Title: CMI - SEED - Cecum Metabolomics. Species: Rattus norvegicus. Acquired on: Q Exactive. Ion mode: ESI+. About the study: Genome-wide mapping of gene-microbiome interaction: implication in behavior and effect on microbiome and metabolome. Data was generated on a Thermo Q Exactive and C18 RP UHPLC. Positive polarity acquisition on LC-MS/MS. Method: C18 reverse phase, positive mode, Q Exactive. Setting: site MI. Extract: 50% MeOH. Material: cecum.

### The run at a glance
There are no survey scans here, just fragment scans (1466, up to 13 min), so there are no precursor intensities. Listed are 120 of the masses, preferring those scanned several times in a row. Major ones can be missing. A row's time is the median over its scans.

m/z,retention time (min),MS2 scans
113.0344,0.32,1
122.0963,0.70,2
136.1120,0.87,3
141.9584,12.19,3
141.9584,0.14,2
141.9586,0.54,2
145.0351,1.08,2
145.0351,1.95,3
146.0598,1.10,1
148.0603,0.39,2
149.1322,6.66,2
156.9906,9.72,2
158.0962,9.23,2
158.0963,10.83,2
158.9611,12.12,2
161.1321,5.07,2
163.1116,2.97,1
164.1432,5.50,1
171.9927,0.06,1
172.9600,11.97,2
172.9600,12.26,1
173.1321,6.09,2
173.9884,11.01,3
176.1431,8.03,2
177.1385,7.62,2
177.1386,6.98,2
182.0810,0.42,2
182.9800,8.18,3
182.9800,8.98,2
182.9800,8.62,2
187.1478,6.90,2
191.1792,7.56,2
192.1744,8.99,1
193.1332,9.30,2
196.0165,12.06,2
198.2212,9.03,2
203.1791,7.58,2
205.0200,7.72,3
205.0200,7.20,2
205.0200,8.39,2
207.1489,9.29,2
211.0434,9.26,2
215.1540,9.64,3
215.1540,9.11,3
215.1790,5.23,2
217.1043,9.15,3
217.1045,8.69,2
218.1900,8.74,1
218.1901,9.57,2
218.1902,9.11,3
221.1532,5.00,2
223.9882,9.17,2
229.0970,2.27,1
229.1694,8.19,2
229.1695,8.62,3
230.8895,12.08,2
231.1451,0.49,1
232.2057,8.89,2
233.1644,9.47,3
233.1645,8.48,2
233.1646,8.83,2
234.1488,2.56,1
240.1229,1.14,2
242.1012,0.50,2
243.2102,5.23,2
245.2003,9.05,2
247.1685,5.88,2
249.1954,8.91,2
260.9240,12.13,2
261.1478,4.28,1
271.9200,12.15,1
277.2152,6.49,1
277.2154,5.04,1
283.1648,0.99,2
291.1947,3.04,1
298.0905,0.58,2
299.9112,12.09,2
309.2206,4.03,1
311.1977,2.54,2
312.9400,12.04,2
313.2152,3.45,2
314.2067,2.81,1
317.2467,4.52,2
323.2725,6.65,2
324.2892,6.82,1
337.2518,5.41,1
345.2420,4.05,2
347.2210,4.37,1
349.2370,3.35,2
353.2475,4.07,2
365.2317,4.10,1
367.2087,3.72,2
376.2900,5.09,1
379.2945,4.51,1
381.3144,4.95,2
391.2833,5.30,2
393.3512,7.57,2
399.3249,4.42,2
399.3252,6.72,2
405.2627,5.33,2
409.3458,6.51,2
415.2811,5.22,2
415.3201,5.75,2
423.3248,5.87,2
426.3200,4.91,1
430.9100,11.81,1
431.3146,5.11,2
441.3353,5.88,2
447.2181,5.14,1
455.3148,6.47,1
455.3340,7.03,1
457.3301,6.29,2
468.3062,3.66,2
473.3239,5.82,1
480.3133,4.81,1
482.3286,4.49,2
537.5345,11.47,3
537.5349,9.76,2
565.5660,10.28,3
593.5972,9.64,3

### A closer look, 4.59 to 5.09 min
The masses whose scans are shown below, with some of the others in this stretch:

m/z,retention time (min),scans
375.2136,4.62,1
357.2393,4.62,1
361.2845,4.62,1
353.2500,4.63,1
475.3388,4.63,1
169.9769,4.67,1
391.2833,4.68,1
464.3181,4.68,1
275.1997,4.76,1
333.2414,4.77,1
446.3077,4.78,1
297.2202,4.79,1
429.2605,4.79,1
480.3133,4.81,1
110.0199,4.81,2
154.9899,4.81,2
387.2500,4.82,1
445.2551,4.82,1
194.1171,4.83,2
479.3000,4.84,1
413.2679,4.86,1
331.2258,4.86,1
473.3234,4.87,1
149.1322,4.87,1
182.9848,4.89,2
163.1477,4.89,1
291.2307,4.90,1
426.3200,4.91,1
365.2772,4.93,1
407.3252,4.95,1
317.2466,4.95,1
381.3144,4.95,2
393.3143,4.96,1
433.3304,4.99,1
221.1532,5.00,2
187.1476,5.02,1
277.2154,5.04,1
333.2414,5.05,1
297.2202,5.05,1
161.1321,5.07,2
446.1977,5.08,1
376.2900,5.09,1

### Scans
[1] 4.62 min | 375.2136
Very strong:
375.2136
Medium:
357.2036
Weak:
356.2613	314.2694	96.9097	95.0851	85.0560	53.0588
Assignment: Ion C20H32NaO5+, likely [M+Na]+ of C20H32O5; structure open.
Peak assignments: 375.2136: C20H32NaO5+ (precursor) | 357.2036: C20H30NaO4+ loss of H2O | 95.0851: C7H11+
Candidates for C20H32O5 [M+Na]+, with the chance of each: Prostaglandin E2, CCCCCC(O)C=CC1C(O)CC(=O)C1CC=CCCCC(=O)O: 30% | PGI2, CCCCCC(O)C=CC1C(O)CC2OC(=CCCCC(=O)O)CC21: 7% | PGD2 (LMFA03010004), CCCCCC(O)C=CC1C(=O)CC(O)C1CC=CCCCC(=O)O: 4% | other: 59%

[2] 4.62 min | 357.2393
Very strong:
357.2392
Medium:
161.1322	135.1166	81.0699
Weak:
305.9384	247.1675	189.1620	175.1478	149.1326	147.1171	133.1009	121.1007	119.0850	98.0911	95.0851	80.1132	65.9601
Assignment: Ion formula C21H34NaO3+; adduct and structure open. This ion alone may not settle the call.
Peak assignments: 357.2392: C21H34NaO3+ (precursor) | 247.1675: C14H24NaO2+ | 175.1478: C13H19+ | 161.1322: C12H17+ | 149.1326: C11H17+ | 147.1171: C11H15+ | 135.1166: C10H15+ | 133.1009: C10H13+ | 121.1007: C9H13+ | 119.0850: C9H11+ | 95.0851: C7H11+ | 81.0699: C6H9+

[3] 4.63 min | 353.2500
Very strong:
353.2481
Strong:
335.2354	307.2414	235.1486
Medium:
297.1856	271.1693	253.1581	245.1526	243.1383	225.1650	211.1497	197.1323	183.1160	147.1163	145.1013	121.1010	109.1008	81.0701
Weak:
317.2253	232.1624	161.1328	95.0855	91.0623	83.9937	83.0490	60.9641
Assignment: Small ions: 161.1328 C12H17+, 147.1163 C11H15+, 145.1013 C11H13+, 121.1010 C9H13+, 109.1008 C8H13+, 95.0855 C7H11+, 83.0490 C5H7O+, 81.0701 C6H9+. Formula: undetermined. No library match.

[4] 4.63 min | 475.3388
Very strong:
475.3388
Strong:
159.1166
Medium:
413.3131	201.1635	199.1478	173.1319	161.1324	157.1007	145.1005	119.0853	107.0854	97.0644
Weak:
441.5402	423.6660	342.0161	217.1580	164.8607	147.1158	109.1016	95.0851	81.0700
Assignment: Small ions: 173.1319 C13H17+, 161.1324 C12H17+, 159.1166 C12H15+, 157.1007 C12H13+, 145.1005 C11H13+, 119.0853 C9H11+, 107.0854 C8H11+, 97.0644 C6H9O+, 95.0851 C7H11+, 81.0700 C6H9+. Formula: undetermined. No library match.

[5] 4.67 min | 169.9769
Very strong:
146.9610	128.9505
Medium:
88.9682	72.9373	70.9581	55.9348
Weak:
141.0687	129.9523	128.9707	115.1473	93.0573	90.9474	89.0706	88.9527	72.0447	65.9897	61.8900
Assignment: Reads as inorganic or metal-containing ion.

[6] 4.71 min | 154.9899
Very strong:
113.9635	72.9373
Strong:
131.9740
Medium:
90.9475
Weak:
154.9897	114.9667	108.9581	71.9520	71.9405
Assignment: Reads as inorganic or metal-containing ion.

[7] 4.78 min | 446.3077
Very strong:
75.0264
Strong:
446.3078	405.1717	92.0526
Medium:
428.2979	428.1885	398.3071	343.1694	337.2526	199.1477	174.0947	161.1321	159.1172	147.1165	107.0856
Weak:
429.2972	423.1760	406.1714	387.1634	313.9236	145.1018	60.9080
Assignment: Best ion formula, uncertain: C27H44NO2S+.
Peak assignments: 446.3078: C27H44NO2S+ (precursor) | 428.2979: C27H42NOS+ loss of H2O | 337.2526: C24H33O+ | 199.1477: C15H19+ | 174.0947: C8H16NOS+ | 161.1321: C12H17+ | 159.1172: C12H15+ | 147.1165: C11H15+ | 145.1018: C11H13+ | 107.0856: C8H11+ | 92.0526: C3H10NS+ | 75.0264: C3H7S+
Candidates for C27H45NO3S [M+H-H2O]+, with the chance of each: CSCCNC(=O)CCC(C)C1CCC2C3C(=O)CC4CC(O)CCC4(C)C3CCC12C (in silico): 14% | other: 86%

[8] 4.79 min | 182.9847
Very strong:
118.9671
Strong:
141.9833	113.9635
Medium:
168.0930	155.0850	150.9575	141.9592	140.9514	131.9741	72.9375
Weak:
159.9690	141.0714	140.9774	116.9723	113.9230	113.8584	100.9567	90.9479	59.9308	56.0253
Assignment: Reads as inorganic or metal-containing ion.

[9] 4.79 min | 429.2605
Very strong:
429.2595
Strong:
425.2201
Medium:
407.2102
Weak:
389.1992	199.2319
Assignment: Best ion formula, uncertain: C24H38NaO5+. A better scan would help confirm this.

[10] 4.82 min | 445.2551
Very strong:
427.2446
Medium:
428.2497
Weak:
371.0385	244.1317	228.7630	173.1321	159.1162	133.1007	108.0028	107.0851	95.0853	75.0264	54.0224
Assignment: Ion C24H38NaO6+, likely [M+Na]+ of C24H38O6; structure open.
Peak assignments: 427.2446: C24H36NaO5+ loss of H2O | 173.1321: C13H17+ | 133.1007: C10H13+ | 95.0853: C7H11+

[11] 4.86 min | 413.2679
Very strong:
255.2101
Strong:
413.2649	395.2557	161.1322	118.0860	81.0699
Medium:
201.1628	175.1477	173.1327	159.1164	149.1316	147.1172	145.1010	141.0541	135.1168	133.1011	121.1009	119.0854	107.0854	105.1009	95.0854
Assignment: Ion formula C26H37O4+; adduct and structure open.
Peak assignments: 413.2649: C26H37O4+ (precursor) | 255.2101: C19H27+ | 201.1628: C15H21+ | 175.1477: C13H19+ | 173.1327: C13H17+ | 161.1322: C12H17+ | 159.1164: C12H15+ | 149.1316: C11H17+ | 147.1172: C11H15+ | 145.1010: C11H13+ | 141.0541: C7H9O3+ | 135.1168: C10H15+ | 133.1011: C10H13+ | 121.1009: C9H13+ | 119.0854: C9H11+ | 107.0854: C8H11+ | 95.0854: C7H11+ | 81.0699: C6H9+

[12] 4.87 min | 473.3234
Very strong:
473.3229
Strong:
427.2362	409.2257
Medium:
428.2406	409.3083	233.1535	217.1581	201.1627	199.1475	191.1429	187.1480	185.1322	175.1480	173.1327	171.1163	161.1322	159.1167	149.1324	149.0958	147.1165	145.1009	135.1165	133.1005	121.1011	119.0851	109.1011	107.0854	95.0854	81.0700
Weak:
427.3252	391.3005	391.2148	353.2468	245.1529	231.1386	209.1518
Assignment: Mass differences fit CH2O2 + H2O to 409.3083. Small ions: 173.1327 C13H17+, 171.1163 C13H15+, 161.1322 C12H17+, 159.1167 C12H15+, 149.1324 C11H17+, 149.0958 C10H13O+, 147.1165 C11H15+, 145.1009 C11H13+, 135.1165 C10H15+, 133.1005 C10H13+, 121.1011 C9H13+, 119.0851 C9H11+, 109.1011 C8H13+, 107.0854 C8H11+, 95.0854 C7H11+, 81.0700 C6H9+. Formula: undetermined. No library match.

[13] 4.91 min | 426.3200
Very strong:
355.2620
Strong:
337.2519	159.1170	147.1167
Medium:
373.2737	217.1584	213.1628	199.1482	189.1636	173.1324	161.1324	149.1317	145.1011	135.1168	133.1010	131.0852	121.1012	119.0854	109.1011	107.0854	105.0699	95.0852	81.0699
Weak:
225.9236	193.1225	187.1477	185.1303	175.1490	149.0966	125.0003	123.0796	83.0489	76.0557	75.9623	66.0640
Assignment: Likely Muricholic acid, CC(CCC(=O)O)C1CCC2C3C(O)C(O)C4CC(O)CCC4(C)C3CCC12C (C24H40O5, [M+NH4]+). Class: Steroids and steroid derivatives.
Peak assignments: 373.2737: C24H37O3+ loss of 2 H2O + NH3 | 355.2620: C24H35O2+ | 337.2519: C24H33O+ | 217.1584: C15H21O+ | 213.1628: C16H21+ | 199.1482: C15H19+ | 193.1225: C12H17O2+ | 189.1636: C14H21+ | 187.1477: C14H19+ | 173.1324: C13H17+ | 161.1324: C12H17+ | 159.1170: C12H15+ | 149.1317: C11H17+ | 149.0966: C10H13O+ | 147.1167: C11H15+ | 145.1011: C11H13+ | 135.1168: C10H15+ | 133.1010: C10H13+ | 131.0852: C10H11+ | 123.0796: C8H11O+ | 121.1012: C9H13+ | 119.0854: C9H11+ | 109.1011: C8H13+ | 107.0854: C8H11+ | 105.0699: C8H9+ | 95.0852: C7H11+ | 83.0489: C5H7O+ | 81.0699: C6H9+
Candidates for C24H40O5 [M+NH4]+, with the chance of each: Muricholic acid, CC(CCC(=O)O)C1CCC2C3C(O)C(O)C4CC(O)CCC4(C)C3CCC12C: 71% | CC(CCC(=O)O)C1CCC2C3C(O)CC4CC(O)CCC4(C)C3C(O)CC12C: 5% | other: 24%

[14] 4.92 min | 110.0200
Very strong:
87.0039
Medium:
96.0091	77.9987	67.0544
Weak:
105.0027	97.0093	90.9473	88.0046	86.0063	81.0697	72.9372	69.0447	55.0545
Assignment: Reads as inorganic or metal-containing ion. A better scan would help confirm this.

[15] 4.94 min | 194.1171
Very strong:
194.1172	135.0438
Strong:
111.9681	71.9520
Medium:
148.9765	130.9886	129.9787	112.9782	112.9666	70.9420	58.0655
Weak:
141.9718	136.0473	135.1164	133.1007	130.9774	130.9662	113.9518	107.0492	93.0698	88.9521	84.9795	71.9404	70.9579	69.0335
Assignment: Ion C11H16NO2+, likely [M]+ of C11H16NO2; structure open.

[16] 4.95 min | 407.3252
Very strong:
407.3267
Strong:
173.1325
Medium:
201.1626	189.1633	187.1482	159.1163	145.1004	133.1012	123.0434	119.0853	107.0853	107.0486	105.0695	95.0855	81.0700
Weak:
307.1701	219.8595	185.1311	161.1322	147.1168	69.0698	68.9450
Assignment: Small ions: 173.1325 C13H17+, 161.1322 C12H17+, 159.1163 C12H15+, 147.1168 C11H15+, 145.1004 C11H13+, 133.1012 C10H13+, 119.0853 C9H11+, 107.0853 C8H11+, 107.0486 C7H7O+, 105.0695 C8H9+, 95.0855 C7H11+, 81.0700 C6H9+, 69.0698 C5H9+. Ranked ion formulas (unconfirmed): C24H43N2O3+ 0.48. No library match.

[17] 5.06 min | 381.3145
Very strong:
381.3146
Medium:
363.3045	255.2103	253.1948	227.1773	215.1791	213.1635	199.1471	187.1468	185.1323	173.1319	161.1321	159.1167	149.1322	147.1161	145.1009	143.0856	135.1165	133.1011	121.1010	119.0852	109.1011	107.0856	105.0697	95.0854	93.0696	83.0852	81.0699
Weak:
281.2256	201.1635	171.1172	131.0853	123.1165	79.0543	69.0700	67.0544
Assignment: Level 3: related to the [M+H-H2O]+ ion of 22R-hydroxycholesterol (LMST01010086), CC(C)CCC(O)C(C)C1CCC2C3CC=C4CC(O)CCC4(C)C3CCC12C, with -H4 (-4.0313 Da). Ion formula C27H41O+. Treat the relationship as a lead only.
Peak assignments: 381.3146: C27H41O+ (precursor) | 363.3045: C27H39+ loss of H2O | 281.2256: C21H29+ | 255.2103: C19H27+ | 253.1948: C19H25+ | 215.1791: C16H23+ | 213.1635: C16H21+ | 201.1635: C15H21+ | 199.1471: C15H19+ | 185.1323: C14H17+ | 173.1319: C13H17+ | 171.1172: C13H15+ | 161.1321: C12H17+ | 159.1167: C12H15+ | 149.1322: C11H17+ | 147.1161: C11H15+ | 145.1009: C11H13+ | 143.0856: C11H11+ | 135.1165: C10H15+ | 133.1011: C10H13+ | 131.0853: C10H11+ | 123.1165: C9H15+ | 121.1010: C9H13+ | 119.0852: C9H11+ | 109.1011: C8H13+ | 107.0856: C8H11+ | 105.0697: C8H9+ | 95.0854: C7H11+ | 93.0696: C7H9+ | 83.0852: C6H11+ | 81.0699: C6H9+ | 79.0543: C6H7+ | 69.0700: C5H9+ | 67.0544: C5H7+

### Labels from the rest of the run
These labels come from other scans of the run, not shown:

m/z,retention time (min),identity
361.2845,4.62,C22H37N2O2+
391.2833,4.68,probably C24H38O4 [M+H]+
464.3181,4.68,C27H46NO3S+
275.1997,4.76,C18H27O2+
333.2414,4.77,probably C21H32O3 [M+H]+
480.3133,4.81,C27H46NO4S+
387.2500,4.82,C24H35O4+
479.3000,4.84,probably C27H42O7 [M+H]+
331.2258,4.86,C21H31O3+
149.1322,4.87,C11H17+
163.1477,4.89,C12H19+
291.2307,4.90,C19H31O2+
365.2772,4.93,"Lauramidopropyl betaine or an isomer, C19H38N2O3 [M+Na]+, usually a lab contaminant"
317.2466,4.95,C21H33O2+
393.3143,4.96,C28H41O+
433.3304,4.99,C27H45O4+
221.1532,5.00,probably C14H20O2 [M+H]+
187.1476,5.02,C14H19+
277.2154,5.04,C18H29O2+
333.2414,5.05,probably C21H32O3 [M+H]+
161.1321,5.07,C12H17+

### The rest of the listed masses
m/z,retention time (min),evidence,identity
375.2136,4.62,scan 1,probably C20H32O5 [M+Na]+
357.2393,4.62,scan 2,probably C21H34NaO3+
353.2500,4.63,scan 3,not assigned
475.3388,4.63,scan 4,not assigned
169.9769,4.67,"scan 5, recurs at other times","probably an inorganic or metal-containing ion (perhaps background, or a peak's tail)"
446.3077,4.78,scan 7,tentatively C27H44NO2S+
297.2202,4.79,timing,probably [M+H-2H2O]+ of the molecule that gives 333.2414 (C21H32O3)
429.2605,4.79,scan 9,tentatively C24H38NaO5+
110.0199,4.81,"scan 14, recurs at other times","probably an inorganic or metal-containing ion (perhaps background, or a peak's tail)"
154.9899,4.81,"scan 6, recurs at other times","probably an inorganic or metal-containing ion (perhaps background, or a peak's tail)"
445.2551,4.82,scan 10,probably C24H38O6 [M+Na]+
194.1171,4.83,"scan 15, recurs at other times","probably C11H16NO2 [M]+ (perhaps background, or a peak's tail)"
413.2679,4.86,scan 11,C26H37O4+
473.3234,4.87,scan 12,not assigned
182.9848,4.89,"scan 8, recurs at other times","probably an inorganic or metal-containing ion (perhaps background, or a peak's tail)"
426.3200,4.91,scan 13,"likely Muricholic acid, C24H40O5 [M+NH4]+"
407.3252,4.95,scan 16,not assigned
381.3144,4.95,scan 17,C27H41O+
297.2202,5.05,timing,probably [M+H-2H2O]+ of the molecule that gives 333.2414 (C21H32O3)
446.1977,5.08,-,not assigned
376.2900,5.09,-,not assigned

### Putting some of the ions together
- At 4.77 min, 2 masses probably come from one molecule, C21H32O3: 333.2414 [M+H]+ and 297.2202 [M+H-2H2O]+.
- At 5.05 min, 2 masses probably come from one molecule, C21H32O3: 333.2414 [M+H]+ and 297.2202 [M+H-2H2O]+.